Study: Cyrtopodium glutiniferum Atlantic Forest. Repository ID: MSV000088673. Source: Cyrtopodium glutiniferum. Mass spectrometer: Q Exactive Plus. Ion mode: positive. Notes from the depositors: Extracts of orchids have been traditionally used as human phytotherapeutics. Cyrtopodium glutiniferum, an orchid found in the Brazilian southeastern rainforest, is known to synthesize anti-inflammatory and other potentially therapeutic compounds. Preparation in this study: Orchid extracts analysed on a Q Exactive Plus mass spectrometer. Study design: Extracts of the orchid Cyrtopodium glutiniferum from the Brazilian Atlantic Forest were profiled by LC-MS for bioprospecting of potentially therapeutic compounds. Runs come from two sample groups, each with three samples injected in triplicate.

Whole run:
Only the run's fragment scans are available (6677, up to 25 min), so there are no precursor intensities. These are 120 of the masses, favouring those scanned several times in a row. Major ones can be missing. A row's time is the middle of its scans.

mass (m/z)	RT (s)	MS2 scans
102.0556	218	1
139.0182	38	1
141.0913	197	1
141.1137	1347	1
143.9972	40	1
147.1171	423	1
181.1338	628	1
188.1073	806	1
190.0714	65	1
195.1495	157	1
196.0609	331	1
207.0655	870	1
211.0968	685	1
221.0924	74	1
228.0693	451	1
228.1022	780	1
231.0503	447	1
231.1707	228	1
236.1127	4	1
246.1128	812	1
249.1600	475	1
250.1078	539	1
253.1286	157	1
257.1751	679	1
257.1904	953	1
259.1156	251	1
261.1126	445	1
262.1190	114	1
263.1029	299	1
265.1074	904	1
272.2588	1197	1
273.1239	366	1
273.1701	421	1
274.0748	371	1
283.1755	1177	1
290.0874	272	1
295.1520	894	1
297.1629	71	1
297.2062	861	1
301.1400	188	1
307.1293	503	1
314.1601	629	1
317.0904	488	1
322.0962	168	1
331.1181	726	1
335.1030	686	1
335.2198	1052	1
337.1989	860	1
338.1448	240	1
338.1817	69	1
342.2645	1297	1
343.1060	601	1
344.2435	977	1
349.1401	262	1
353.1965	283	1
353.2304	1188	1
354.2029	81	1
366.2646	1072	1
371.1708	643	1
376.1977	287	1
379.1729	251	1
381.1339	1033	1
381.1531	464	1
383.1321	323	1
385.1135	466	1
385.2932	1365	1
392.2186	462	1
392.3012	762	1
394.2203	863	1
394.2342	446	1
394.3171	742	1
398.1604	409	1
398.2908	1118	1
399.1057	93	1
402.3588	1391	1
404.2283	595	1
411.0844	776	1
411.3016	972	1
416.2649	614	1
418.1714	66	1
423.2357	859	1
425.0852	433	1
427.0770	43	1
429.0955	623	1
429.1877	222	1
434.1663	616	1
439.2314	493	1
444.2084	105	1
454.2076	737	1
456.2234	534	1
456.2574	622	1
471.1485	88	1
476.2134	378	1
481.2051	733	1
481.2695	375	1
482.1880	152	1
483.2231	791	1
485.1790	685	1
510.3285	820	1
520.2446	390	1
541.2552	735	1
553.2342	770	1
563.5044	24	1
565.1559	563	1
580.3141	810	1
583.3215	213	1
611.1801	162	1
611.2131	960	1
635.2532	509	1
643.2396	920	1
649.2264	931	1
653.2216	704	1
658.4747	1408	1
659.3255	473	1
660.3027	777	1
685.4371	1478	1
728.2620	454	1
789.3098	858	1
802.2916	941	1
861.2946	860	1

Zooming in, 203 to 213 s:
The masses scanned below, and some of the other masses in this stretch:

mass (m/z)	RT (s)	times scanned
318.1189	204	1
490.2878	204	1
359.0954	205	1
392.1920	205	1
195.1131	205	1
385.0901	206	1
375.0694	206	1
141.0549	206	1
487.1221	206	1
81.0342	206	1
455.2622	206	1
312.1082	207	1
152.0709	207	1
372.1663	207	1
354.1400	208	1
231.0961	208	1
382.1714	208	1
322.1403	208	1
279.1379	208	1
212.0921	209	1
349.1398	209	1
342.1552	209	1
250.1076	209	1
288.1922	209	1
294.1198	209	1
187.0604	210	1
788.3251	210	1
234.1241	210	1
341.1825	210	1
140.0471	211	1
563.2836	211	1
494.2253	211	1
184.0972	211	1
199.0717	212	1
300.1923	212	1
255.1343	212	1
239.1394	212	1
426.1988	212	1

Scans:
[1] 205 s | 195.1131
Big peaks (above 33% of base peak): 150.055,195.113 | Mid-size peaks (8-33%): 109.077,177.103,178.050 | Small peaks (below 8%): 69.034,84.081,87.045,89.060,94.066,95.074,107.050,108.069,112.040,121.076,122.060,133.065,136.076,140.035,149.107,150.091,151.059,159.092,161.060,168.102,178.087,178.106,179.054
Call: Likely formula C10H14N2O2 ([M+H]+, ion C10H15N2O2+).
Peak formulas, by exact mass:
195.113: precursor
178.087: C10H12NO2+ (loss of NH3)
177.103: C10H13N2O+ (loss of H2O)
168.102: C9H14NO2+ (loss of HCN)
159.092: C10H11N2+ (loss of 2 H2O)
150.091: C9H12NO+ (loss of CH3NO)
150.055: C8H8NO2+ (loss of C2H7N)
136.076: C8H10NO+ (loss of C2H5NO)
133.065: C9H9O+ (loss of CH6N2O)
122.060: C7H8NO+ (loss of C3H7NO)
121.076: C7H9N2+ (loss of C3H6O2)
112.040: C5H6NO2+ (loss of C5H9N)
109.077: C6H9N2+ (loss of C4H6O2)
107.050: C7H7O+ (loss of C3H8N2O)
94.066: C6H8N+
87.045: C4H7O2+
84.081: C5H10N+
69.034: C4H5O+

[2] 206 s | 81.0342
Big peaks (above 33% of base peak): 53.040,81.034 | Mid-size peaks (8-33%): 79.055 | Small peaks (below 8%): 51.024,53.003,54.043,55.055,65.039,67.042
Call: Tentative composition C5H5O+.
Peak formulas, by exact mass:
81.034: precursor
53.040: C4H5+ (loss of CO)
53.003: C3HO+ (loss of C2H4)
51.024: C4H3+ (loss of CH2O)

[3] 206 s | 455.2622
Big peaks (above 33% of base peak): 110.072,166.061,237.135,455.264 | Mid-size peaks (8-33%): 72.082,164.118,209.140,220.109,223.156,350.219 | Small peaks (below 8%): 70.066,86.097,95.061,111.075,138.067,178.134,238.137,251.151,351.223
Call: Likely formula C20H34N6O6 ([M+H]+, ion C20H35N6O6+).
Peak formulas, by exact mass:
455.264: precursor
251.151: C11H23O6+
220.109: C11H14N3O2+
178.134: C10H16N3+
166.061: C7H8N3O2+
164.118: C9H14N3+
110.072: C5H8N3+
86.097: C5H12N+
72.082: C4H10N+

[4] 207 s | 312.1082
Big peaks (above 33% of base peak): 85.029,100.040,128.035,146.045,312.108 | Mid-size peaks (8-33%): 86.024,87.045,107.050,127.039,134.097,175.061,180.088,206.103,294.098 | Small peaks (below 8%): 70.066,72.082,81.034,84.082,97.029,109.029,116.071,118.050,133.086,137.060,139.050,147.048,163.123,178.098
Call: Likely formula C14H17NO7 ([M+H]+, ion C14H18NO7+).
Peak formulas, by exact mass:
312.108: precursor
180.088: C6H14NO5+
175.061: C7H11O5+
146.045: C5H8NO4+
137.060: C8H9O2+
134.097: C9H12N+
128.035: C5H6NO3+
127.039: C6H7O3+
118.050: C4H8NO3+
107.050: C7H7O+
100.040: C4H6NO2+
97.029: C5H5O2+
87.045: C4H7O2+
86.024: C3H4NO2+
85.029: C4H5O2+
81.034: C5H5O+
70.066: C4H8N+

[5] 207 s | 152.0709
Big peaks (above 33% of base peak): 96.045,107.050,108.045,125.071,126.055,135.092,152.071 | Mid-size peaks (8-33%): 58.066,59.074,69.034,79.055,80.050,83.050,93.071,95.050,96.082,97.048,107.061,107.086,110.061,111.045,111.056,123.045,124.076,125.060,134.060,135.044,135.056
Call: Ion formula C8H10NO2+; adduct and structure open.
Peak formulas, by exact mass:
152.071: precursor
135.044: C8H7O2+ (loss of NH3)
134.060: C8H8NO+ (loss of H2O)
126.055: C6H8NO2+ (loss of C2H2)
125.060: C7H9O2+ (loss of HCN)
124.076: C7H10NO+ (loss of CO)
123.045: C7H7O2+ (loss of CH3N)
111.045: C6H7O2+ (loss of C2H3N)
110.061: C6H8NO+ (loss of C2H2O)
108.045: C6H6NO+ (loss of C2H4O)
107.050: C7H7O+ (loss of CH3NO)
96.082: C6H10N+ (loss of C2O2)
96.045: C5H6NO+ (loss of C3H4O)
95.050: C6H7O+ (loss of C2H3NO)
93.071: C7H9+ (loss of CHNO2)
83.050: C5H7O+ (loss of C3H3NO)
80.050: C5H6N+ (loss of C3H4O2)
79.055: C6H7+ (loss of C2H3NO2)
69.034: C4H5O+ (loss of C4H5NO)

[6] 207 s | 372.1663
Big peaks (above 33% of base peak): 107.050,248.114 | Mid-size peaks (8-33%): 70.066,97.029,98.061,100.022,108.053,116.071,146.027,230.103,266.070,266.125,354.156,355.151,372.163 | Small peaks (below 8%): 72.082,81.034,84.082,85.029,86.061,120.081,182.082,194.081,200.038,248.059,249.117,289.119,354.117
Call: Ion formula C17H26NO8+; adduct and structure open.
Peak formulas, by exact mass:
354.156: C17H24NO7+ (loss of H2O)
266.125: C10H20NO7+
248.114: C10H18NO6+
230.103: C10H16NO5+
182.082: C9H12NO3+
120.081: C8H10N+
116.071: C5H10NO2+
107.050: C7H7O+
98.061: C5H8NO+
97.029: C5H5O2+
84.082: C5H10N+
70.066: C4H8N+

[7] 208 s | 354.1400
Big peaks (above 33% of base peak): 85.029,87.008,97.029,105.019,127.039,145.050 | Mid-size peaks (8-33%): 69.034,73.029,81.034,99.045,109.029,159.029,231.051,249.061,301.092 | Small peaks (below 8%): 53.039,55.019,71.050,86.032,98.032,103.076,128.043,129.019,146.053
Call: Likely formula C13H20O10 ([M+NH4]+, ion C13H24NO10+).
Peak formulas, by exact mass:
301.092: C13H17O8+ (loss of 2 H2O + NH3)
249.061: C9H13O8+
159.029: C6H7O5+
145.050: C6H9O4+
127.039: C6H7O3+
109.029: C6H5O2+
105.019: C3H5O4+
103.076: C5H11O2+
99.045: C5H7O2+
97.029: C5H5O2+
87.008: C3H3O3+
85.029: C4H5O2+
81.034: C5H5O+
73.029: C3H5O2+
71.050: C4H7O+
69.034: C4H5O+
55.019: C3H3O+
53.039: C4H5+

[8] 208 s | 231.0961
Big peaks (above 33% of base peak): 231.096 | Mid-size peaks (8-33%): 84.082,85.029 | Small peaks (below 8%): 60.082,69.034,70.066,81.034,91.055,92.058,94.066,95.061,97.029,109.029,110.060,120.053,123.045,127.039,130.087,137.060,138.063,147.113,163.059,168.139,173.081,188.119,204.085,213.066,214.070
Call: Ion formula C12H12N3O2+; adduct and structure open. The selected precursor is its M+1 isotope peak.

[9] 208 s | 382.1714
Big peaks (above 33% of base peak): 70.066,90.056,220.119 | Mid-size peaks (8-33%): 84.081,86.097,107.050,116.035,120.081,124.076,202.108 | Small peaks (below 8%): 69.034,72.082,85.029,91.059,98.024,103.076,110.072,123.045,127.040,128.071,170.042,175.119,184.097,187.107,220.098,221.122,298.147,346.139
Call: Likely formula C15H27NO10 ([M+H]+, ion C15H28NO10+).
Peak formulas, by exact mass:
220.119: C9H18NO5+
220.098: C12H14NO3+
202.108: C9H16NO4+
184.097: C9H14NO3+
128.071: C6H10NO2+
124.076: C7H10NO+
120.081: C8H10N+
116.035: C4H6NO3+
107.050: C7H7O+
98.024: C4H4NO2+
90.056: C3H8NO2+
86.097: C5H12N+
85.029: C4H5O2+
84.081: C5H10N+
72.082: C4H10N+
70.066: C4H8N+

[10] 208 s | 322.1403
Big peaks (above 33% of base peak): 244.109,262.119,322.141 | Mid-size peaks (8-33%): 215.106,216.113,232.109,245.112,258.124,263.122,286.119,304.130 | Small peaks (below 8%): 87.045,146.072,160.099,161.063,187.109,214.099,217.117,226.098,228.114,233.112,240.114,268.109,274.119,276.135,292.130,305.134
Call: Likely formula C15H19N3O5 ([M+H]+, ion C15H20N3O5+).
Peak formulas, by exact mass:
322.141: precursor
304.130: C15H18N3O4+ (loss of H2O)
292.130: C14H18N3O4+ (loss of CH2O)
268.109: C15H14N3O2+ (loss of 3 H2O)
262.119: C13H16N3O3+ (loss of C2H4O2)
258.124: C14H16N3O2+ (loss of CH2O2 + H2O)
244.109: C13H14N3O2+ (loss of C2H6O3)
240.114: C14H14N3O+
232.109: C12H14N3O2+ (loss of C3H6O3)
226.098: C13H12N3O+
215.106: C12H13N3O+•
146.072: C8H8N3+
87.045: C4H7O2+

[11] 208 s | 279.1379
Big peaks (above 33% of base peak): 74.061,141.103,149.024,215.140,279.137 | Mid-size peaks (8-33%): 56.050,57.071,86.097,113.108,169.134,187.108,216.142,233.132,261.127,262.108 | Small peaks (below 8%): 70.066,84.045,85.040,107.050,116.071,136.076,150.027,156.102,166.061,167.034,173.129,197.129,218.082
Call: Likely formula C11H22N2O4S ([M+H]+, ion C11H23N2O4S+). Class: Carboxylic acids and derivatives.
Peak formulas, by exact mass:
279.137: precursor
261.127: C11H21N2O3S+ (loss of H2O)
233.132: C10H21N2O2S+ (loss of CH2O2)
215.140: C10H19N2O3+ (loss of CH4OS)
197.129: C10H17N2O2+
187.108: C8H15N2O3+ (loss of C3H8OS)
169.134: C9H17N2O+
149.024: C8H5O3+
141.103: C7H13N2O+
136.076: C8H10NO+
113.108: C6H13N2+
107.050: C7H7O+
86.097: C5H12N+
85.040: C3H5N2O+
84.045: C4H6NO+
74.061: C3H8NO+
70.066: C4H8N+
57.071: C4H9+
56.050: C3H6N+
Ranked candidates for C11H22N2O4S [M+H]+:
CCC(C)C(NC(=O)C(N)CCS(C)=O)C(=O)O (in silico) (0.06)
CC(C)CC(NC(=O)C(N)CCS(C)=O)C(=O)O (in silico) (0.05)
Ile-Met(O), CCC(C)C(N)C(=O)NC(CC[S+](C)[O-])C(=O)O (0.03)
other (0.86)

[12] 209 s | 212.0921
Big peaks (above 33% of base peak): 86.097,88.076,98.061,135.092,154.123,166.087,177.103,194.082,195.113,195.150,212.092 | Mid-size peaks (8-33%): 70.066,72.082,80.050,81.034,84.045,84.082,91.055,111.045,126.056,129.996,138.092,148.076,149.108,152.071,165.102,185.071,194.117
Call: Tentative composition C10H14NO4+.

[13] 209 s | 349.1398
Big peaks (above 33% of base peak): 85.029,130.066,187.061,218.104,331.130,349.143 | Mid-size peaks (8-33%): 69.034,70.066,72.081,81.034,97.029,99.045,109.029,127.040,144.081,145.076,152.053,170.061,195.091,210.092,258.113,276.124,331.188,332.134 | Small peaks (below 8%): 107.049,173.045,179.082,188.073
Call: Likely formula C17H20N2O6 ([M+H]+, ion C17H21N2O6+).
Peak formulas, by exact mass:
349.143: precursor
331.130: C17H19N2O5+ (loss of H2O)
276.124: C15H18NO4+ (loss of C2H3NO2)
218.104: C9H16NO5+
210.092: C14H12NO+
187.061: C8H11O5+
179.082: C9H11N2O2+
173.045: C7H9O5+
170.061: C11H8NO+
145.076: C9H9N2+
144.081: C10H10N+
130.066: C9H8N+
127.040: C6H7O3+
109.029: C6H5O2+
107.049: C7H7O+
99.045: C5H7O2+
97.029: C5H5O2+
85.029: C4H5O2+
81.034: C5H5O+
72.081: C4H10N+
70.066: C4H8N+
69.034: C4H5O+

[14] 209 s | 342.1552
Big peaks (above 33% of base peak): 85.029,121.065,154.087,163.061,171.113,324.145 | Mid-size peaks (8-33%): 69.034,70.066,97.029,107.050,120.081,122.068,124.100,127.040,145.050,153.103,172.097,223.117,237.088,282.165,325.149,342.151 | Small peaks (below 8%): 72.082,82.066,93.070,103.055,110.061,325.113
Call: Likely formula C16H23NO7 ([M+H]+, ion C16H24NO7+).
Peak formulas, by exact mass:
324.145: C16H22NO6+ (loss of H2O)
172.097: C8H14NO3+
163.061: C6H11O5+
154.087: C8H12NO2+
145.050: C6H9O4+
127.040: C6H7O3+
121.065: C8H9O+
120.081: C8H10N+
110.061: C6H8NO+
107.050: C7H7O+
103.055: C8H7+
97.029: C5H5O2+
93.070: C7H9+
85.029: C4H5O2+
82.066: C5H8N+
72.082: C4H10N+
70.066: C4H8N+
69.034: C4H5O+

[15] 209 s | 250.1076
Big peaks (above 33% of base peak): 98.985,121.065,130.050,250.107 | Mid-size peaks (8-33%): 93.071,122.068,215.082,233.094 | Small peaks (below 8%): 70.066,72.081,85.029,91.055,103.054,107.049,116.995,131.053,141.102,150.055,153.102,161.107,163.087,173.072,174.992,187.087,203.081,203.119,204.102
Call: Losses from the precursor: C5H7NO3 to 121.065. Fragments with one fitting formula: 130.050 C5H8NO3+, 121.065 C8H9O+, 93.071 C7H9+, 91.055 C7H7+, 85.029 C4H5O2+.

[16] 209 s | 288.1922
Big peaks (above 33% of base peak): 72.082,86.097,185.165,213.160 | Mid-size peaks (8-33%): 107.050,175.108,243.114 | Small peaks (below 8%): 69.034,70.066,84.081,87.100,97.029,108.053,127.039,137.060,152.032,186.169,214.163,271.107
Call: Tentatively Ile-Val-Gly, CCC(C)C(N)C(=O)NC(C(=O)NCC(=O)O)C(C)C or a related isomer (C13H25N3O4, [M+H]+).
Peak formulas, by exact mass:
213.160: C11H21N2O2+ (loss of C2H5NO2)
185.165: C10H21N2O+
175.108: C7H15N2O3+
137.060: C8H9O2+
127.039: C6H7O3+
107.050: C7H7O+
97.029: C5H5O2+
86.097: C5H12N+
84.081: C5H10N+
72.082: C4H10N+
70.066: C4H8N+
69.034: C4H5O+
Ranked candidates for C13H25N3O4 [M+H]+:
Ile-Val-Gly, CCC(C)C(N)C(=O)NC(C(=O)NCC(=O)O)C(C)C (0.43)
Val-Ile-Gly, CCC(C)C(NC(=O)C(N)C(C)C)C(=O)NCC(=O)O (0.04)
other (0.53)

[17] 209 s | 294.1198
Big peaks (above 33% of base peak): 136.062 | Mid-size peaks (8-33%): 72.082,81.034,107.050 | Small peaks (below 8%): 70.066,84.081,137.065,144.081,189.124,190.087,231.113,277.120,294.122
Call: Fragments with one fitting formula: 136.062 C5H6N5+, 84.081 C5H10N+, 81.034 C5H5O+, 72.082 C4H10N+. Commonly read as 136.062 (protonated adenine), though other structures fit. Candidate ion formulas, none certain: C12H16N5O4+, score 0.39.

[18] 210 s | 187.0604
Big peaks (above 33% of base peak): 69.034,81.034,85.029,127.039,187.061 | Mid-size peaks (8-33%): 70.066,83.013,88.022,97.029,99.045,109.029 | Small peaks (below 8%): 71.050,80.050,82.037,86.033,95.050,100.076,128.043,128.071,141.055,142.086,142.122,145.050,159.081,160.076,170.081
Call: Ion formula C8H11O5+; adduct and structure open.
Peak formulas, by exact mass:
187.061: precursor
141.055: C7H9O3+ (loss of CH2O2)
127.039: C6H7O3+ (loss of C2H4O2)
109.029: C6H5O2+ (loss of C2H6O3)
99.045: C5H7O2+ (loss of C3H4O3)
97.029: C5H5O2+ (loss of C3H6O3)
95.050: C6H7O+ (loss of C2H4O4)
85.029: C4H5O2+
83.013: C4H3O2+
81.034: C5H5O+
71.050: C4H7O+
69.034: C4H5O+

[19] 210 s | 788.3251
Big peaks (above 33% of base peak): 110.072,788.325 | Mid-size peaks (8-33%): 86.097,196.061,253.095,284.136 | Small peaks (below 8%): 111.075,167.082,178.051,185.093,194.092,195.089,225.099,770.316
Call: Fragments with one fitting formula: 110.072 C5H8N3+, 86.097 C5H12N+. Commonly read as 110.072 (histidine immonium), though other structures fit.

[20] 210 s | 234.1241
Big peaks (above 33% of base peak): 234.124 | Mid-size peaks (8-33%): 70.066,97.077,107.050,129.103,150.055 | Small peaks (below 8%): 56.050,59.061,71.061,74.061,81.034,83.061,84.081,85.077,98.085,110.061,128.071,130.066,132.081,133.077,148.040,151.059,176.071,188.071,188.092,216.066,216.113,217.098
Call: Ion formula C12H16N3O2+; adduct and structure open.
Peak formulas, by exact mass:
234.124: precursor
217.098: C12H13N2O2+ (loss of NH3)
188.071: C11H10NO2+ (loss of CH6N2)
176.071: C10H10NO2+ (loss of C2H6N2)
150.055: C8H8NO2+ (loss of C4H8N2)
148.040: C8H6NO2+ (loss of C4H10N2)
133.077: C8H9N2+
132.081: C9H10N+
130.066: C9H8N+
129.103: C6H13N2O+
128.071: C6H10NO2+
110.061: C6H8NO+
107.050: C7H7O+
97.077: C5H9N2+
85.077: C4H9N2+
84.081: C5H10N+
83.061: C4H7N2+
81.034: C5H5O+
74.061: C3H8NO+
71.061: C3H7N2+
70.066: C4H8N+
59.061: C2H7N2+
56.050: C3H6N+

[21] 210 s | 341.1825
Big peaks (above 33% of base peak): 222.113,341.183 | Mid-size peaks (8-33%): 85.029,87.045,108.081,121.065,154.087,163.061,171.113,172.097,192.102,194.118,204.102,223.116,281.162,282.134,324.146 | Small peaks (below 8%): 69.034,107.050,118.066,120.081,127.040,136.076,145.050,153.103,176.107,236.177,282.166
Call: Losses from the precursor: C2H4O2 to 281.162. Candidate ion formulas, none certain: C15H25N4O5+, score 0.53. Top candidate: [M+H]+ of C15H24N4O5. Assuming C15H25N4O5+: fragments: 282.134 C14H20NO5+, 281.162 C13H21N4O3+, 236.177 C13H22N3O+, 222.113 C12H16NO3+, 204.102 C12H14NO2+, 194.118 C11H16NO2+, 192.102 C11H14NO2+, 176.107 C11H14NO+, 172.097 C8H14NO3+, 171.113 C8H15N2O2+, 163.061 C6H11O5+, 154.087 C8H12NO2+, 153.103 C8H13N2O+, 145.050 C6H9O4+, 136.076 C8H10NO+, 127.040 C6H7O3+, 121.065 C8H9O+, 120.081 C8H10N+, 118.066 C8H8N+, 108.081 C7H10N+, 107.050 C7H7O+, 87.045 C4H7O2+, 85.029 C4H5O2+, 69.034 C4H5O+.

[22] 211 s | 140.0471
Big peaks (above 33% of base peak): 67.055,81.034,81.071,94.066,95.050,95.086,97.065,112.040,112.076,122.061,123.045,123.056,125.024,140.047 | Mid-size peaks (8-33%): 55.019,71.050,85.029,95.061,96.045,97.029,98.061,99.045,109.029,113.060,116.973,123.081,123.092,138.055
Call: Fragments with one fitting formula: 125.024 C6H5O3+, 123.045 C7H7O2+, 112.040 C5H6NO2+, 109.029 C6H5O2+, 99.045 C5H7O2+, 97.029 C5H5O2+, 96.045 C5H6NO+, 95.050 C6H7O+, 85.029 C4H5O2+, 81.034 C5H5O+, 71.050 C4H7O+, 67.055 C5H7+.

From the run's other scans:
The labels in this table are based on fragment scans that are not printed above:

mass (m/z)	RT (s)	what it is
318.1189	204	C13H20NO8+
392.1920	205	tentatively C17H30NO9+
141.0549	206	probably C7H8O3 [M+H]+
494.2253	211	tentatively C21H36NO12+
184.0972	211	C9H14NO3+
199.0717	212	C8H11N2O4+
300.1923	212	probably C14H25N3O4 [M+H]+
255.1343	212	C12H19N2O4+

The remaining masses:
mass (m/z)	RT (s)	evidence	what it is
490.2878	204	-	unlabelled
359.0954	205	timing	probably [M+Na]+ of the molecule that gives 354.1400 (C13H20O10)
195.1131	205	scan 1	probably C10H14N2O2 [M+H]+
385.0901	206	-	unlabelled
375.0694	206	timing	probably [M+K]+ of the molecule that gives 354.1400 (C13H20O10)
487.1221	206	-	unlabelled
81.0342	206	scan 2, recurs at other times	tentatively C5H5O+ (perhaps background, or a peak's tail)
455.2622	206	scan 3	probably C20H34N6O6 [M+H]+
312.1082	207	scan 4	probably C14H17NO7 [M+H]+
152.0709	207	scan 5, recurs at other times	C8H10NO2+ (perhaps background, or a peak's tail)
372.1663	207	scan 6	C17H26NO8+
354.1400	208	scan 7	probably C13H20O10 [M+NH4]+
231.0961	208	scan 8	perhaps an isotope peak of C12H12N3O2+
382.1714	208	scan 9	probably C15H27NO10 [M+H]+
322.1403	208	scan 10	probably C15H19N3O5 [M+H]+
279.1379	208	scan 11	probably C11H22N2O4S [M+H]+
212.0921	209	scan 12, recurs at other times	tentatively C10H14NO4+ (perhaps background, or a peak's tail)
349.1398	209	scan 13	probably C17H20N2O6 [M+H]+
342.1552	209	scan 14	probably C16H23NO7 [M+H]+
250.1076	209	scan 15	unlabelled
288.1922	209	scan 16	tentatively Ile-Val-Gly or an isomer, C13H25N3O4 [M+H]+
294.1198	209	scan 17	unlabelled
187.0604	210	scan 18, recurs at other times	C8H11O5+ (perhaps background, or a peak's tail)
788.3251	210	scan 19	unlabelled
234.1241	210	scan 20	C12H16N3O2+
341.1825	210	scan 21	unlabelled
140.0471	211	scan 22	unlabelled
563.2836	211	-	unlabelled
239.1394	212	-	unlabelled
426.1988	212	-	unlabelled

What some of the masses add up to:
- At 208 s, 3 masses probably come from one molecule, C13H20O10: 354.1400 [M+NH4]+, 359.0954 [M+Na]+ and 375.0694 [M+K]+.